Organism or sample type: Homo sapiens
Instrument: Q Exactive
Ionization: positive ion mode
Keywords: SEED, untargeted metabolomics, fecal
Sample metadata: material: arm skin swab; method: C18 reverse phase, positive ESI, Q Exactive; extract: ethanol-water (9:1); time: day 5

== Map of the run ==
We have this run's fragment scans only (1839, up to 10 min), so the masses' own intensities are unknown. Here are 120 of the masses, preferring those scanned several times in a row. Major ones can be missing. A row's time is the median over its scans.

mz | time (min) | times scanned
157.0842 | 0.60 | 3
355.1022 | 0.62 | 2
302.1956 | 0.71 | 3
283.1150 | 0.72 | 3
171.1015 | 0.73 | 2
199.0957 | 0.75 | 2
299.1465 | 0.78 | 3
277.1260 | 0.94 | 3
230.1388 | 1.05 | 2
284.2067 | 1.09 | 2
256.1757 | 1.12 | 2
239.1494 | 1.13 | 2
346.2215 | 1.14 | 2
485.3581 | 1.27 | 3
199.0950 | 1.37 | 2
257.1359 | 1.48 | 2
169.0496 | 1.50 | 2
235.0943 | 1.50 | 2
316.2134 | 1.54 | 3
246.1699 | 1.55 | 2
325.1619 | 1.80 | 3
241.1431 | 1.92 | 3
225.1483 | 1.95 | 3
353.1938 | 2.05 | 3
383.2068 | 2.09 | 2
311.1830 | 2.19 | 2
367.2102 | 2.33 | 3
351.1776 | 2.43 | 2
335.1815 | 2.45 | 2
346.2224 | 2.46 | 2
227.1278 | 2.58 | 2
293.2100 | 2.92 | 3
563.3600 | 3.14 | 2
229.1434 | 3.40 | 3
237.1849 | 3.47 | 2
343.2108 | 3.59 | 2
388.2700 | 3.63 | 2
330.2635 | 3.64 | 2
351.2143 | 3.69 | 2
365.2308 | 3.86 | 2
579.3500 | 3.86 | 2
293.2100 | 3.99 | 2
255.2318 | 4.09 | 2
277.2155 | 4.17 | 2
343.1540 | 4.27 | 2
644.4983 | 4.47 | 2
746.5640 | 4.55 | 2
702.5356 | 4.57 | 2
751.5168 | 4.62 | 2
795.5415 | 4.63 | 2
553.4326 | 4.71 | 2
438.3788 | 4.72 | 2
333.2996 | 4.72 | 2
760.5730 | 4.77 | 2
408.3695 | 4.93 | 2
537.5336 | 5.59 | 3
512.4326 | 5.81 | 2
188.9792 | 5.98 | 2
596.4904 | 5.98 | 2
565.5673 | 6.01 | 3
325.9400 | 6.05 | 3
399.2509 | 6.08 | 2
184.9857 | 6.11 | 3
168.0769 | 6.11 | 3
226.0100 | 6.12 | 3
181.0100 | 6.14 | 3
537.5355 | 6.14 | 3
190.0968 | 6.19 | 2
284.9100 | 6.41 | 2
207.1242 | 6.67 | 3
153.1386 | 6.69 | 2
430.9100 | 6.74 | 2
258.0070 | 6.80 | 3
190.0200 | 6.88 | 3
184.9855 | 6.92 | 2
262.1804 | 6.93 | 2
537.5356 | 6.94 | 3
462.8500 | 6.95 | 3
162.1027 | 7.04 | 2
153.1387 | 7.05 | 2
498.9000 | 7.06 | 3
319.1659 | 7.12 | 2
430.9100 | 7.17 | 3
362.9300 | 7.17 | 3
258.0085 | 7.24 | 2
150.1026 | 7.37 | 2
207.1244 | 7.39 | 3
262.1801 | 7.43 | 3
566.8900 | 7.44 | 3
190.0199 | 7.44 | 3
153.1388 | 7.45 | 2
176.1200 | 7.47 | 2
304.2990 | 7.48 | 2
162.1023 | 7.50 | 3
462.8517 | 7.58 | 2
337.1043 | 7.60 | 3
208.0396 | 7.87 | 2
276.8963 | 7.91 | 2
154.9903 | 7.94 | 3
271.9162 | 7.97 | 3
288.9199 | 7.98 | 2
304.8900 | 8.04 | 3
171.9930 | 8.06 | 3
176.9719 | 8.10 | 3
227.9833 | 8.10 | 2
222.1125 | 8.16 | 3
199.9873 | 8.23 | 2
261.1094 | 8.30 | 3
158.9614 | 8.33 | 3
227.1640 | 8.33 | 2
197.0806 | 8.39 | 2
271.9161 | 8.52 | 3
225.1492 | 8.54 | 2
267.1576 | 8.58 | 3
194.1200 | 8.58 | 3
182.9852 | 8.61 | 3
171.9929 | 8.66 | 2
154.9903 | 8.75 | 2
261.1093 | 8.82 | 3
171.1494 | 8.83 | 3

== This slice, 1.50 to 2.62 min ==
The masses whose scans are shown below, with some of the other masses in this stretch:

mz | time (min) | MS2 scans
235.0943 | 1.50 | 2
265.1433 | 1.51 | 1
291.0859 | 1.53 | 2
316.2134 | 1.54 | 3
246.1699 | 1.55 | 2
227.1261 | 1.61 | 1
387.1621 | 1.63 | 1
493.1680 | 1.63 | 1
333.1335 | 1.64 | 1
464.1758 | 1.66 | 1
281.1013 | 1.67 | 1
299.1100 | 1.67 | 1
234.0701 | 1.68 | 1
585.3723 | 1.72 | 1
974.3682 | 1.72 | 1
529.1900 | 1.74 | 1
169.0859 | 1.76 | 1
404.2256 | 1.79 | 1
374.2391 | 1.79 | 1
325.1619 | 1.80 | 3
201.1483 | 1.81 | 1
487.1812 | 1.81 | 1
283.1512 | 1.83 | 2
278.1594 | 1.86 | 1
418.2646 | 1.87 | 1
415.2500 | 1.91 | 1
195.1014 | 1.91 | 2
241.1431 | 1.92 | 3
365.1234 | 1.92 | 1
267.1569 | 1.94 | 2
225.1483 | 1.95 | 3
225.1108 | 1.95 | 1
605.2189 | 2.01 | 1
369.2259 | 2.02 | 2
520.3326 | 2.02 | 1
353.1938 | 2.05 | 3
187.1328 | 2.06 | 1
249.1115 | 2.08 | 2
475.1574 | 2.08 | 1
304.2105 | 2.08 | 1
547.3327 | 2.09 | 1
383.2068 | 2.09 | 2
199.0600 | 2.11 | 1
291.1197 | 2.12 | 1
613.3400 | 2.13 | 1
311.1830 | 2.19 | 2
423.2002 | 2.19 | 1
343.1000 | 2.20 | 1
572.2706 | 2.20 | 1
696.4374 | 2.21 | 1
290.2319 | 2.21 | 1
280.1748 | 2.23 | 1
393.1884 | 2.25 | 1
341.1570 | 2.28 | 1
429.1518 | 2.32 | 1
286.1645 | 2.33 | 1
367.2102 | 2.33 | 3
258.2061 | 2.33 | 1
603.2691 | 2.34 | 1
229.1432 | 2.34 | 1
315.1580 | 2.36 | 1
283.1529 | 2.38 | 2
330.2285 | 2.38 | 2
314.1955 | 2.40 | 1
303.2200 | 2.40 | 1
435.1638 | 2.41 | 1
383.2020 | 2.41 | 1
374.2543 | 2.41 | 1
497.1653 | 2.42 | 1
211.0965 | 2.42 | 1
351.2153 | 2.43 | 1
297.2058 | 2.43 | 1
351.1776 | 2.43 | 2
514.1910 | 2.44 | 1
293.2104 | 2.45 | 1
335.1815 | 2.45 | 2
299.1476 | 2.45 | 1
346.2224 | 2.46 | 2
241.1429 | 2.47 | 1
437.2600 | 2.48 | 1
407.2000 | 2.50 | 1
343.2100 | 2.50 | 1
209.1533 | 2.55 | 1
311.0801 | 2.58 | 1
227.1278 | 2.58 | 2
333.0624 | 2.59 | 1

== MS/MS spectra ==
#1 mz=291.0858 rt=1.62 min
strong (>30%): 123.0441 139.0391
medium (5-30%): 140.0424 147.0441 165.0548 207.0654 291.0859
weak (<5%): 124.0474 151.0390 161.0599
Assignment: Neutral formula C15H14O6 ([M+H]+); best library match epicatechin, SMILES Oc1cc(O)c2c(c1)OC(c1ccc(O)c(O)c1)C(O)C2. Could also be 3`,4,4`,5,7-Pentahydroxyflavan (Oc1cc(O)c2c(c1)OC(c1ccc(O)c(O)c1)CC2O). Belongs to Flavonoids.
Assigned peaks:
123.0441: C7H7O2+
139.0391: C7H7O3+
147.0441: C9H7O2+
151.0390: C8H7O3+
161.0599: C10H9O2+
165.0548: C9H9O3+
207.0654: C11H11O4+ (loss of C4H4O2)
291.0859: C15H15O6+ (precursor)

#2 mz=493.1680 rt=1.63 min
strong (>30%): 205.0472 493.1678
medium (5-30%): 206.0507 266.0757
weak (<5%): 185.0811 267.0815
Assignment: Ion C22H30NaO11+, likely [M+Na]+ of C22H30O11; structure open.
Candidates for C22H30O11 [M+Na]+, with the chance of each:
18% COc1cc(C(O)C(CO)Oc2c(OC)cc(C(O)C(O)CO)cc2OC)cc(OC)c1O (in silico)
82% other
Assigned peaks:
205.0472: C9H10NaO4+
266.0757: C11H15NaO6+•
493.1678: C22H30NaO11+ (precursor)

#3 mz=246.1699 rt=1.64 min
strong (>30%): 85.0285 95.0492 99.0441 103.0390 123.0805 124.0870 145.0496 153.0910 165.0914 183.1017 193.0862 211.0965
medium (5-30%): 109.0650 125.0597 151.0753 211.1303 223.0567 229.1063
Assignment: Ion formula C12H24NO4+; adduct and structure open.
Candidates for C12H20O4 [M+NH4]+, with the chance of each:
7% ethyl 5-(3-methyl-5-oxooxolan-2-yl)pentanoate, CCOC(=O)CCCCC1OC(=O)CC1C
93% other
Assigned peaks:
85.0285: C4H5O2+
95.0492: C6H7O+
99.0441: C5H7O2+
103.0390: C4H7O3+
109.0650: C7H9O+
123.0805: C8H11O+
125.0597: C7H9O2+
145.0496: C6H9O4+
151.0753: C9H11O2+
153.0910: C9H13O2+
165.0914: C10H13O2+
183.1017: C10H15O3+

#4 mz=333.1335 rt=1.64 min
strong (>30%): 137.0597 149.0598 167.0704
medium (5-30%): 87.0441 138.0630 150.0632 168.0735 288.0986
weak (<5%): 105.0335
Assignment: Ion formula C18H21O6+; adduct and structure open.
Assigned peaks:
87.0441: C4H7O2+
137.0597: C8H9O2+
149.0598: C9H9O2+
167.0704: C9H11O3+

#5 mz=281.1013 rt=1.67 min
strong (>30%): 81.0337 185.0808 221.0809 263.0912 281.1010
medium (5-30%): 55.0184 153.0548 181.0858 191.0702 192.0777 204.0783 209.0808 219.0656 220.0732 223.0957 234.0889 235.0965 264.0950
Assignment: Ion formula C14H17O6+; adduct and structure open.
Assigned peaks:
55.0184: C3H3O+
81.0337: C5H5O+
153.0548: C8H9O3+
181.0858: C10H13O3+
185.0808: C9H13O4+ (loss of C5H4O2)
191.0702: C11H11O3+ (loss of C3H6O3)
192.0777: C11H12O3+•
204.0783: C12H12O3+•
209.0808: C11H13O4+ (loss of C3H4O2)
219.0656: C12H11O4+ (loss of C2H6O2)
220.0732: C12H12O4+•
221.0809: C12H13O4+ (loss of C2H4O2)
223.0957: C12H15O4+ (loss of C2H2O2)
234.0889: C13H14O4+•
235.0965: C13H15O4+ (loss of CH2O2)
263.0912: C14H15O5+ (loss of H2O)
281.1010: C14H17O6+ (precursor)

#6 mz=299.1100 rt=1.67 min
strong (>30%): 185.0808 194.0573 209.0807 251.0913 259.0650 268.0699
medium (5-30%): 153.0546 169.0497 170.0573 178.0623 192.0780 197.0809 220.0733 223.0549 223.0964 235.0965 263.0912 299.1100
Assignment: Ion formula C14H19O7+; adduct and structure open.
Assigned peaks:
153.0546: C8H9O3+
169.0497: C8H9O4+
170.0573: C8H10O4+•
178.0623: C10H10O3+•
185.0808: C9H13O4+
192.0780: C11H12O3+•
194.0573: C10H10O4+•
197.0809: C10H13O4+
209.0807: C11H13O4+ (loss of C3H6O3)
220.0733: C12H12O4+•
223.0964: C12H15O4+ (loss of C2H4O3)
235.0965: C13H15O4+ (loss of CH2O2 + H2O)
251.0913: C13H15O5+ (loss of CH4O2)
263.0912: C14H15O5+ (loss of 2 H2O)
299.1100: C14H19O7+ (precursor)

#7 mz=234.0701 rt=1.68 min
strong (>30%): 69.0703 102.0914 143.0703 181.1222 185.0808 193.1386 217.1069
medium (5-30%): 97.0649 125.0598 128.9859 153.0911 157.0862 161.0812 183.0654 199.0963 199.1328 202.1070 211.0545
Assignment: Low-mass fragments fit 69.0703 C5H9+.

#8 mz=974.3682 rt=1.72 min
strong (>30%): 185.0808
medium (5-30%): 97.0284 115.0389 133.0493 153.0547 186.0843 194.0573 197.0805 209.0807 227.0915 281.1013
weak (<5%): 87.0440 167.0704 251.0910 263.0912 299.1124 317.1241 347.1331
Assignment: Best ion formula, uncertain: C40H64NO26+.
Assigned peaks:
97.0284: C5H5O2+
115.0389: C5H7O3+
133.0493: C5H9O4+
153.0547: C8H9O3+
185.0808: C9H13O4+
197.0805: C10H13O4+
209.0807: C11H13O4+
227.0915: C11H15O5+
281.1013: C14H17O6+
299.1124: C14H19O7+
317.1241: C14H21O8+
347.1331: C15H23O9+

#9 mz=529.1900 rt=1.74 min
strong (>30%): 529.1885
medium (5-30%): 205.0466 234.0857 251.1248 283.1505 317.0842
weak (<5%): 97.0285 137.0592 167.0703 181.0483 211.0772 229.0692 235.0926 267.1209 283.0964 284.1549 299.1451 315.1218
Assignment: Ion C22H34NaO13+, likely [M+Na]+ of C22H34O13; structure open.
Assigned peaks:
97.0285: C5H5O2+
137.0592: C8H9O2+
167.0703: C9H11O3+
181.0483: C7H10NaO4+
205.0466: C9H10NaO4+
234.0857: C11H15NaO4+•
235.0926: C11H16NaO4+
251.1248: C12H20NaO4+
267.1209: C12H20NaO5+
283.0964: C17H15O4+
283.1505: C13H24NaO5+
299.1451: C13H24NaO6+
315.1218: C16H20NaO5+
317.0842: C11H18NaO9+
529.1885: C22H34NaO13+ (precursor)

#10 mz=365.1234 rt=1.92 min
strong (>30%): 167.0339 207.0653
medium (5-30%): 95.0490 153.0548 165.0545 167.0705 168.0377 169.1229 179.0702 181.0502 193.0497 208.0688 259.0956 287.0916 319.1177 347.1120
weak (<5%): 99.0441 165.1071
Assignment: Best ion formula, uncertain: C18H21O8+.
Assigned peaks:
95.0490: C6H7O+
99.0441: C5H7O2+
153.0548: C8H9O3+
165.0545: C9H9O3+
167.0339: C8H7O4+
167.0705: C9H11O3+
169.1229: C10H17O2+
179.0702: C10H11O3+
181.0502: C9H9O4+
193.0497: C10H9O4+
207.0653: C11H11O4+
259.0956: C15H15O4+
287.0916: C16H15O5+ (loss of C2H6O3)
319.1177: C17H19O6+ (loss of CH2O2)
347.1120: C18H19O7+ (loss of H2O)

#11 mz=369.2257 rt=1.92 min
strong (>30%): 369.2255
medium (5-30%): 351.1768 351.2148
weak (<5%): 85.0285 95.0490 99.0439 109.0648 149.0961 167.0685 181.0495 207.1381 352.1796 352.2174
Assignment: Ion C18H34NaO6+, likely [M+Na]+ of C18H34O6; structure open.
Candidates for C18H34O6 [M+Na]+, with the chance of each:
14% Phloionic acid, O=C(O)CCCCCCCC(O)C(O)CCCCCCCC(=O)O
3% 13-(2,3-dihydroxycyclopentyl)-6,7-dihydroxytridecanoic acid, O=C(O)CCCCC(O)C(O)CCCCCCC1CCC(O)C1O
83% other
Assigned peaks:
85.0285: C4H5O2+
95.0490: C6H7O+
99.0439: C5H7O2+
109.0648: C7H9O+
149.0961: C10H13O+
167.0685: C7H12NaO3+
351.2148: C18H32NaO5+ (loss of H2O)
369.2255: C18H34NaO6+ (precursor)

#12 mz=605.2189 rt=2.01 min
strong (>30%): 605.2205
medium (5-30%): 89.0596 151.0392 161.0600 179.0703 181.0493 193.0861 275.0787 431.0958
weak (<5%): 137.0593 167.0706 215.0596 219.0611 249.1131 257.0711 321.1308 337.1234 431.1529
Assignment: Ion C28H38NaO13+, likely [M+Na]+ of C28H38O13; structure open.
Candidates for C28H38O13 [M+Na]+, with the chance of each:
25% Lyoniresinol 9'-glucoside, COc1cc(C2c3c(cc(OC)c(O)c3OC)CC(CO)C2COC2OC(CO)C(O)C(O)C2O)cc(OC)c1O
9% COc1cc(C2c3c(cc(OC)c(O)c3OC)CC(CO)C2C2(OC)OC(CO)C(O)C(O)C2O)cc(OC)c1O
4% Lyoniresinol 9-glucoside, COc1cc(C2c3c(cc(OC)c(O)c3OC)CC(COC3OC(CO)C(O)C(O)C3O)C2CO)cc(OC)c1O
62% other
Assigned peaks:
89.0596: C4H9O2+
137.0593: C8H9O2+
151.0392: C8H7O3+
161.0600: C10H9O2+
167.0706: C9H11O3+
179.0703: C10H11O3+
181.0493: C9H9O4+
193.0861: C11H13O3+
249.1131: C14H17O4+
321.1308: C15H22NaO6+
431.0958: C19H20NaO10+
605.2205: C28H38NaO13+ (precursor)

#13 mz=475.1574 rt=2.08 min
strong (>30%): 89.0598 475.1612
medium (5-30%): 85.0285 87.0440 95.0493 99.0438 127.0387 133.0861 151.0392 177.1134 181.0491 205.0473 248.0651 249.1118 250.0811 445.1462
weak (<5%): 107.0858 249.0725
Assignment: Best ion formula, uncertain: C22H28NaO10+.
Assigned peaks:
85.0285: C4H5O2+
87.0440: C4H7O2+
89.0598: C4H9O2+
95.0493: C6H7O+
99.0438: C5H7O2+
107.0858: C8H11+
127.0387: C6H7O3+
133.0861: C6H13O3+
151.0392: C8H7O3+
177.1134: C8H17O4+
181.0491: C9H9O4+
205.0473: C9H10NaO4+
248.0651: C11H13NaO5+•
249.0725: C11H14NaO5+
249.1118: C14H17O4+
250.0811: C11H15NaO5+•
445.1462: C21H26NaO9+ (loss of CH2O)
475.1612: C22H28NaO10+ (precursor)

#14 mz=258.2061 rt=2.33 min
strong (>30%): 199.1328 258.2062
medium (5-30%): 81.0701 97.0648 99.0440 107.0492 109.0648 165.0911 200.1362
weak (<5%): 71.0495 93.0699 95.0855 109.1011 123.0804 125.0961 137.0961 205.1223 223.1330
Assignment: Ion formula C14H28NO3+; adduct and structure open.
Candidates for C14H28NO3 [M]+, with the chance of each:
12% CC(=O)CCCCCCC(=O)OCC[N+](C)(C)C (in silico)
5% C[N+](C)(C)CCOC(=O)CCCCCCCC=O (in silico)
83% other
Assigned peaks:
81.0701: C6H9+
95.0855: C7H11+
97.0648: C6H9O+
99.0440: C5H7O2+
107.0492: C7H7O+
109.0648: C7H9O+
123.0804: C8H11O+
137.0961: C9H13O+
199.1328: C11H19O3+ (loss of C3H9N)
258.2062: C14H28NO3+ (precursor)

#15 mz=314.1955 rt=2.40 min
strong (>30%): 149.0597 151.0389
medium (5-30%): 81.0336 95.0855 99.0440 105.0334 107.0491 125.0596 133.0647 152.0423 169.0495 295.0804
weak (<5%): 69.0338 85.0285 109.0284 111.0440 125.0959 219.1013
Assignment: Best ion formula, uncertain: C16H28NO5+.
Candidates for C16H24O5 [M+NH4]+, with the chance of each:
8% 2-[2-(2-propan-2-yloxyethoxy)ethoxy]ethyl benzoate, CC(C)OCCOCCOCCOC(=O)c1ccccc1
3% 2-[2-(2-propoxyethoxy)ethoxy]ethyl benzoate, CCCOCCOCCOCCOC(=O)c1ccccc1 (in silico)
89% other
Assigned peaks:
69.0338: C4H5O+
81.0336: C5H5O+
85.0285: C4H5O2+
95.0855: C7H11+
99.0440: C5H7O2+
105.0334: C7H5O+
107.0491: C7H7O+
109.0284: C6H5O2+
125.0596: C7H9O2+
133.0647: C9H9O+
149.0597: C9H9O2+
151.0389: C8H7O3+
169.0495: C8H9O4+

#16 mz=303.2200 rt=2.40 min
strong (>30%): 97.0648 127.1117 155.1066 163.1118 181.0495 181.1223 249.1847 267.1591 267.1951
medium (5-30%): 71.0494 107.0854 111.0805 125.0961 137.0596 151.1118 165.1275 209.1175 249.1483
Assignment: Not annotated.

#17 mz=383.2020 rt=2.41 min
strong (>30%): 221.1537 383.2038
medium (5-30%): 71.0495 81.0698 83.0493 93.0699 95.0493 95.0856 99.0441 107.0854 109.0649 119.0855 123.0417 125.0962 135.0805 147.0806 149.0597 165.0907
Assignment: Best ion formula, uncertain: C18H32NaO7+. The call may need more than this one scan.
Candidates for C18H32O7 [M+Na]+, with the chance of each:
43% Tributyl citrate, CCCCOC(=O)CC(O)(CC(=O)OCCCC)C(=O)OCCCC
57% other
Assigned peaks:
71.0495: C4H7O+
81.0698: C6H9+
83.0493: C5H7O+
93.0699: C7H9+
95.0493: C6H7O+
95.0856: C7H11+
99.0441: C5H7O2+
107.0854: C8H11+
109.0649: C7H9O+
119.0855: C9H11+
123.0417: C5H8NaO2+
125.0962: C8H13O+
135.0805: C9H11O+
147.0806: C10H11O+
149.0597: C9H9O2+
165.0907: C10H13O2+
221.1537: C14H21O2+
383.2038: C18H32NaO7+ (precursor)

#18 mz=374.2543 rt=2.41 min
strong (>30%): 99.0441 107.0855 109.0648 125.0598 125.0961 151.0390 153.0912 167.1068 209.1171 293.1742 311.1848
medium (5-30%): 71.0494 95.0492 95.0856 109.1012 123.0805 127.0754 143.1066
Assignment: Ion C19H36NO6+, likely [M+NH4]+ of C19H32O6; structure open.
Assigned peaks:
71.0494: C4H7O+
95.0492: C6H7O+
95.0856: C7H11+
99.0441: C5H7O2+
107.0855: C8H11+
109.0648: C7H9O+
109.1012: C8H13+
123.0805: C8H11O+
125.0598: C7H9O2+
125.0961: C8H13O+
127.0754: C7H11O2+
143.1066: C8H15O2+
151.0390: C8H7O3+
153.0912: C9H13O2+
167.1068: C10H15O2+
293.1742: C17H25O4+
311.1848: C17H27O5+

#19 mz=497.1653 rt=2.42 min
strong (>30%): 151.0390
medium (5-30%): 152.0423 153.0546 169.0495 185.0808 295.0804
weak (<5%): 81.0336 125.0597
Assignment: Tentatively COc1cc(C(=O)OCC2OC(Oc3cc(OC)c(OC)c(OC)c3)C(O)C(O)C2O)ccc1O or a related isomer (C23H28O12, [M+H]+). Likely class: Tannins.
Assigned peaks:
125.0597: C7H9O2+
151.0390: C8H7O3+
153.0546: C8H9O3+
169.0495: C8H9O4+
185.0808: C9H13O4+
295.0804: C14H15O7+

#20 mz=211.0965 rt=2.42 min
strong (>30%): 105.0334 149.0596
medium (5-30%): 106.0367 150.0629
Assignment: Tentatively 2-(2-Hydroxyethoxy)ethyl benzoate, O=C(OCCOCCO)c1ccccc1 or a related isomer (C11H14O4, [M+H]+). Likely class: Benzene and substituted derivatives.
Candidates for C11H14O4 [M+H]+, with the chance of each:
44% 2-(2-Hydroxyethoxy)ethyl benzoate, O=C(OCCOCCO)c1ccccc1
56% other
Assigned peaks:
105.0334: C7H5O+
149.0596: C9H9O2+ (loss of C2H6O2)

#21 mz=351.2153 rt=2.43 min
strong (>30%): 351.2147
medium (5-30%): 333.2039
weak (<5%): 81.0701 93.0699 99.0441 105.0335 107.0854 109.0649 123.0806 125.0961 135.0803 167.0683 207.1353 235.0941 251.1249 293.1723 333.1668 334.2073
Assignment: Best ion formula, uncertain: C20H31O5+. This scan alone may not settle the call.
Assigned peaks:
81.0701: C6H9+
93.0699: C7H9+
99.0441: C5H7O2+
105.0335: C7H5O+
107.0854: C8H11+
109.0649: C7H9O+
123.0806: C8H11O+
125.0961: C8H13O+
135.0803: C9H11O+
333.2039: C20H29O4+ (loss of H2O)
351.2147: C20H31O5+ (precursor)

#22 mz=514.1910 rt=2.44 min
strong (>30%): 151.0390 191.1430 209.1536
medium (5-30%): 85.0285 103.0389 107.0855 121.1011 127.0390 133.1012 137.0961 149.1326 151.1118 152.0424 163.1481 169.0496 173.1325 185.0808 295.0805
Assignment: Comes out with scan 19, and the two masses fit one molecule, C23H28O12, as [M+H]+ there and [M+NH4]+ here. Tentatively COc1cc(C(=O)OCC2OC(Oc3cc(OC)c(OC)c(OC)c3)C(O)C(O)C2O)ccc1O or a related isomer (C23H28O12, [M+NH4]+). Likely class: Tannins.
Candidates for C23H28O12 [M+NH4]+, with the chance of each:
11% COc1cc(C(=O)OCC2OC(Oc3cc(OC)c(OC)c(OC)c3)C(O)C(O)C2O)ccc1O
89% other
Assigned peaks:
85.0285: C4H5O2+
103.0389: C4H7O3+
107.0855: C8H11+
121.1011: C9H13+
127.0390: C6H7O3+
133.1012: C10H13+
137.0961: C9H13O+
149.1326: C11H17+
151.0390: C8H7O3+
151.1118: C10H15O+
163.1481: C12H19+
169.0496: C8H9O4+
173.1325: C13H17+
185.0808: C9H13O4+
191.1430: C13H19O+
209.1536: C13H21O2+
295.0805: C14H15O7+

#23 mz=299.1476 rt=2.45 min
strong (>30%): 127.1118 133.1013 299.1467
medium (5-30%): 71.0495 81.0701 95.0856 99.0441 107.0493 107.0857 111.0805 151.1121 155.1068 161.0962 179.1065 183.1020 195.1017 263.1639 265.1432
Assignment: Ion C15H23O6+, likely [M+H]+ of C15H22O6; structure open. This scan alone may not settle the call.
Assigned peaks:
71.0495: C4H7O+
81.0701: C6H9+
95.0856: C7H11+
99.0441: C5H7O2+
107.0493: C7H7O+
107.0857: C8H11+
111.0805: C7H11O+
127.1118: C8H15O+
133.1013: C10H13+
151.1121: C10H15O+
155.1068: C9H15O2+
161.0962: C11H13O+
179.1065: C11H15O2+
183.1020: C10H15O3+
195.1017: C11H15O3+
299.1467: C15H23O6+ (precursor)

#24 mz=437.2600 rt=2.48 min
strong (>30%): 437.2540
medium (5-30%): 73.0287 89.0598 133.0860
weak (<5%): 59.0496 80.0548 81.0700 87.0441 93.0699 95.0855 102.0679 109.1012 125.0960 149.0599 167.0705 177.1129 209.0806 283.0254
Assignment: Low-mass fragments fit 109.1012 C8H13+, 95.0855 C7H11+, 93.0699 C7H9+, 89.0598 C4H9O2+, 87.0441 C4H7O2+, 81.0700 C6H9+, 73.0287 C3H5O2+, 59.0496 C3H7O+. Often a marker: 89.0598 (polyethylene glycol unit); isomers are possible.

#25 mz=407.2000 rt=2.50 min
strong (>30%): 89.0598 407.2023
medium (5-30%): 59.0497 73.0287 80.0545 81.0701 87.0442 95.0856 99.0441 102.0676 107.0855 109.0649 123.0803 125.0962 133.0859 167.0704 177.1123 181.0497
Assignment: Low-mass fragments fit 107.0855 C8H11+, 95.0856 C7H11+, 89.0598 C4H9O2+, 87.0442 C4H7O2+, 81.0701 C6H9+, 73.0287 C3H5O2+, 59.0497 C3H7O+. Often a marker: 89.0598 (polyethylene glycol unit); isomers are possible. Formula candidates: C17H31N2O9+, score 0.10.

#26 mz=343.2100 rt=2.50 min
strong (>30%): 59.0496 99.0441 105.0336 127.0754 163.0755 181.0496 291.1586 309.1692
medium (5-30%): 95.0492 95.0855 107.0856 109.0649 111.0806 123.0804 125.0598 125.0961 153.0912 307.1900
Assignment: Ion C18H31O6+, likely [M+H]+ of C18H30O6; structure open.
Assigned peaks:
59.0496: C3H7O+
95.0492: C6H7O+
95.0855: C7H11+
99.0441: C5H7O2+
105.0336: C7H5O+
107.0856: C8H11+
109.0649: C7H9O+
111.0806: C7H11O+
123.0804: C8H11O+
125.0598: C7H9O2+
125.0961: C8H13O+
127.0754: C7H11O2+
153.0912: C9H13O2+
163.0755: C10H11O2+
181.0496: C9H9O4+
291.1586: C17H23O4+
307.1900: C18H27O4+ (loss of 2 H2O)
309.1692: C17H25O5+

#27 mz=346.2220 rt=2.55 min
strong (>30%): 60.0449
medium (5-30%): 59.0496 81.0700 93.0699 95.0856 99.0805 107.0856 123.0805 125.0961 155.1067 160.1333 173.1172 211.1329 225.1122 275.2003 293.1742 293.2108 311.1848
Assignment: Ion formula C17H32NO6+; adduct and structure open. This scan alone may not settle the call.
Assigned peaks:
59.0496: C3H7O+
81.0700: C6H9+
93.0699: C7H9+
95.0856: C7H11+
99.0805: C6H11O+
107.0856: C8H11+
123.0805: C8H11O+
125.0961: C8H13O+
155.1067: C9H15O2+
160.1333: C8H18NO2+
173.1172: C9H17O3+
211.1329: C12H19O3+
293.1742: C17H25O4+ (loss of 2 H2O + NH3)
311.1848: C17H27O5+ (loss of H2O + NH3)

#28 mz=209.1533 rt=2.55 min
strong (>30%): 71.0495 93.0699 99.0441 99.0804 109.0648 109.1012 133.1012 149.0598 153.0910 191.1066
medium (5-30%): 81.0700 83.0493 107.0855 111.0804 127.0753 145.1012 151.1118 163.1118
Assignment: Ion C13H21O2+, likely [M+H]+ of C13H20O2; structure open.
Assigned peaks:
71.0495: C4H7O+
81.0700: C6H9+
83.0493: C5H7O+
93.0699: C7H9+
99.0441: C5H7O2+
99.0804: C6H11O+
107.0855: C8H11+
109.0648: C7H9O+
109.1012: C8H13+
111.0804: C7H11O+ (loss of C6H10O)
127.0753: C7H11O2+ (loss of C6H10)
133.1012: C10H13+ (loss of C3H8O2)
145.1012: C11H13+
151.1118: C10H15O+ (loss of C3H6O)
153.0910: C9H13O2+ (loss of C4H8)
163.1118: C11H15O+ (loss of C2H6O)

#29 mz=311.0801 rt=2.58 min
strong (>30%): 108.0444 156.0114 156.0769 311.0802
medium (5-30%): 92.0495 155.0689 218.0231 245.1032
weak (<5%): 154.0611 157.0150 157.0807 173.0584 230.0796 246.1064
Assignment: C12H14N4O4S, seen as [M+H]+. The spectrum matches Sulfadimethoxine, S(=O)(=O)(Nc1cc(OC)nc(OC)n1)c1ccc(N)cc1 (MSI level 2). Could also be Sulfadoxine (COc1ncnc(NS(=O)(=O)c2ccc(N)cc2)c1OC). Belongs to Benzene and substituted derivatives.
Assigned peaks:
92.0495: C6H6N+
108.0444: C6H6NO+
154.0611: C6H8N3O2+
156.0114: C6H6NO2S+
156.0769: C6H10N3O2+
218.0231: C6H8N3O4S+ (loss of C6H7N)
245.1032: C12H13N4O2+ (loss of H2O2S)
311.0802: C12H15N4O4S+ (precursor)

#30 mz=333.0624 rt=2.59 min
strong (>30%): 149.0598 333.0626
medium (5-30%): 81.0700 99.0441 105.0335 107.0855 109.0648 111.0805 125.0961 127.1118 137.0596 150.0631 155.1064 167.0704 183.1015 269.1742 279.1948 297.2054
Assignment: Appears at about the same time as scan 29, and together they fit one molecule, C12H14N4O4S, as [M+H]+ there and [M+Na]+ here. [M+Na]+ of C12H14N4O4S; probably Sulfadimethoxine, COc1cc(NS(=O)(=O)c2ccc(N)cc2)nc(OC)n1 or a near isomer. This ion alone may not settle the call.
Assigned peaks:
81.0700: C6H9+
99.0441: C5H7O2+
105.0335: C7H5O+
107.0855: C8H11+
109.0648: C7H9O+
111.0805: C7H11O+
125.0961: C8H13O+
137.0596: C8H9O2+
149.0598: C9H9O2+
167.0704: C9H11O3+
333.0626: C12H14N4NaO4S+ (precursor)

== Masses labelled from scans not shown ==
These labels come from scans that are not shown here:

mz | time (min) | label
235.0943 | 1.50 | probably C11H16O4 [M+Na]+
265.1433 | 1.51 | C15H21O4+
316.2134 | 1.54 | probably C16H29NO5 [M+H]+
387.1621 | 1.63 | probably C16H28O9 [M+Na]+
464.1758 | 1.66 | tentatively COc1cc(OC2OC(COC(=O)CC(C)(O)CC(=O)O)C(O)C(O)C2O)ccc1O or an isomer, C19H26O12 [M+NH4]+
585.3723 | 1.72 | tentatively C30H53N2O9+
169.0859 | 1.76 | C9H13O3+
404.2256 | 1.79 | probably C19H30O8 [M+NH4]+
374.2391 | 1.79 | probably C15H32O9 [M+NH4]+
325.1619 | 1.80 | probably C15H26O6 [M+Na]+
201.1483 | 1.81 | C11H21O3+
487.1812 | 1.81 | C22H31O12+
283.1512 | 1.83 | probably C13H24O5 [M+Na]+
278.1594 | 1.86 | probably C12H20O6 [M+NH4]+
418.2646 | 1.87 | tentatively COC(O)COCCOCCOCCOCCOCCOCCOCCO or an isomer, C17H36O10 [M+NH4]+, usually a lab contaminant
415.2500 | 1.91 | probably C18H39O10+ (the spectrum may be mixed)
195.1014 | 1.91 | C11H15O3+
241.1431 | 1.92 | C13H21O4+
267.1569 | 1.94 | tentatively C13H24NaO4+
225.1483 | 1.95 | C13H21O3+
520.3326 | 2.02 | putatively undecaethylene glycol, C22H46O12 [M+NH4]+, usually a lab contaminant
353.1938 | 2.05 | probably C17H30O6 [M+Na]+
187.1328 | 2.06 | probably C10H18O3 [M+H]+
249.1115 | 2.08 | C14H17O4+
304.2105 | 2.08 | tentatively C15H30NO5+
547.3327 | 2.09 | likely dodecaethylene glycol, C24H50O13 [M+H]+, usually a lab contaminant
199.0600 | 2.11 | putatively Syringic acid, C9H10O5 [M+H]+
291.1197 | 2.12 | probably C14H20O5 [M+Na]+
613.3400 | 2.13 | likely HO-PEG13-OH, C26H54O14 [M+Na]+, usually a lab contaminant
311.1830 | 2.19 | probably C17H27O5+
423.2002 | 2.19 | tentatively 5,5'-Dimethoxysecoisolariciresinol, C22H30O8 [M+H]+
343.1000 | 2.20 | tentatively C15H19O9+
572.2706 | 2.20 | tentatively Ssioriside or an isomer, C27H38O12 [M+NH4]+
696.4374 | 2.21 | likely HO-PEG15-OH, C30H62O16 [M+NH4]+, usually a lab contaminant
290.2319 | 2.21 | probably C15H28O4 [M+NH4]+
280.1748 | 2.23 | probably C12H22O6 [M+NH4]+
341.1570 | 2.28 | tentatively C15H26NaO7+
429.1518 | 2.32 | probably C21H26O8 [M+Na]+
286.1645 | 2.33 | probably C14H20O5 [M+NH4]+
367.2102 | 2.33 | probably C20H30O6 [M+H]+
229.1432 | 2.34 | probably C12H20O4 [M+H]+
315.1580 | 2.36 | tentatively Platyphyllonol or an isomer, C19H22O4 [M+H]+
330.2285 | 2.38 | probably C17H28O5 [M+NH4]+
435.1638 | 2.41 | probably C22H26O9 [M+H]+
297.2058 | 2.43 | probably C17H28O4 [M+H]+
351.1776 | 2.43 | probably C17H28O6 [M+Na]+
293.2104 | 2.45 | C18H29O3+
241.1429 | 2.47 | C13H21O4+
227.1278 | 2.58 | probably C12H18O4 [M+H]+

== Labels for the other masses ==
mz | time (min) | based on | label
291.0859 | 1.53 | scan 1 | putatively epicatechin or an isomer, C15H14O6 [M+H]+
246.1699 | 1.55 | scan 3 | C12H24NO4+
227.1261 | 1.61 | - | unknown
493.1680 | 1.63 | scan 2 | probably C22H30O11 [M+Na]+
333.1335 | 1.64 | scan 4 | C18H21O6+
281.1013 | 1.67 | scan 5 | C14H17O6+
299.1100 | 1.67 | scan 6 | C14H19O7+
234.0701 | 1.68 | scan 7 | unknown
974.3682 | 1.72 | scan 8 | tentatively C40H64NO26+
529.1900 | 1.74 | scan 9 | probably C22H34O13 [M+Na]+
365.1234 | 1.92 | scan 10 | tentatively C18H21O8+
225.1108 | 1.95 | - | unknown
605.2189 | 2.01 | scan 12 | probably C28H38O13 [M+Na]+
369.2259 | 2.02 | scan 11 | probably C18H34O6 [M+Na]+
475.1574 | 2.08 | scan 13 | tentatively C22H28NaO10+
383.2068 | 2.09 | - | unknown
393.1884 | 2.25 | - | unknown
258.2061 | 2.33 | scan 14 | C14H28NO3+
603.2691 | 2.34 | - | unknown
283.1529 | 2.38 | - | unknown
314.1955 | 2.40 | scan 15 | tentatively C16H28NO5+
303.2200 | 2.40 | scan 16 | unknown
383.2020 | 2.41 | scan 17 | tentatively C18H32NaO7+
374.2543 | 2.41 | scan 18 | probably C19H32O6 [M+NH4]+
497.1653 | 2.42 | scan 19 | tentatively COc1cc(C(=O)OCC2OC(Oc3cc(OC)c(OC)c(OC)c3)C(O)C(O)C2O)ccc1O or an isomer, C23H28O12 [M+H]+
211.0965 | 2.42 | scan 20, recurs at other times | tentatively 2-(2-Hydroxyethoxy)ethyl benzoate or an isomer, C11H14O4 [M+H]+, usually a lab contaminant (perhaps background, or a peak's tail)
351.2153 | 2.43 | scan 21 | tentatively C20H31O5+
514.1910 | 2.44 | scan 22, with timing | probably [M+NH4]+ of the molecule that gives 497.1653 (C23H28O12)
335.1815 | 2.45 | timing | probably [M+Na]+ of the molecule that gives 330.2285 (C17H28O5)
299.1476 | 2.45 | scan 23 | probably C15H22O6 [M+H]+
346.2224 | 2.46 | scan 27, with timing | probably [M+NH4]+ of the molecule that gives 351.1776 (C17H28O6)
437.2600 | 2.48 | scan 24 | unknown
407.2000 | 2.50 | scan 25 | unknown
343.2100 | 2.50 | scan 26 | probably C18H30O6 [M+H]+
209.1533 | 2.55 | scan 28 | probably C13H20O2 [M+H]+
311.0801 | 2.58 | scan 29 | putatively Sulfadimethoxine or an isomer, C12H14N4O4S [M+H]+, often an added standard
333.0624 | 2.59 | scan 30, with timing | probably [M+Na]+ of the molecule that gives 311.0801 (putatively Sulfadimethoxine or an isomer), often an added standard

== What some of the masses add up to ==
- At 2.38 min, 2 masses probably come from one molecule, C17H28O5: 330.2285 [M+NH4]+ and 335.1815 [M+Na]+.
- At 2.42 min, 2 masses probably come from one molecule, tentatively COc1cc(C(=O)OCC2OC(Oc3cc(OC)c(OC)c(OC)c3)C(O)C(O)C2O)ccc1O or an isomer (C23H28O12): 497.1653 [M+H]+ and 514.1910 [M+NH4]+.
- At 2.43 min, 2 masses probably come from one molecule, C17H28O6: 351.1776 [M+Na]+ and 346.2224 [M+NH4]+.
- At 2.58 min, 2 masses probably come from one molecule, putatively Sulfadimethoxine or an isomer (C12H14N4O4S), often an added standard: 311.0801 [M+H]+ and 333.0624 [M+Na]+.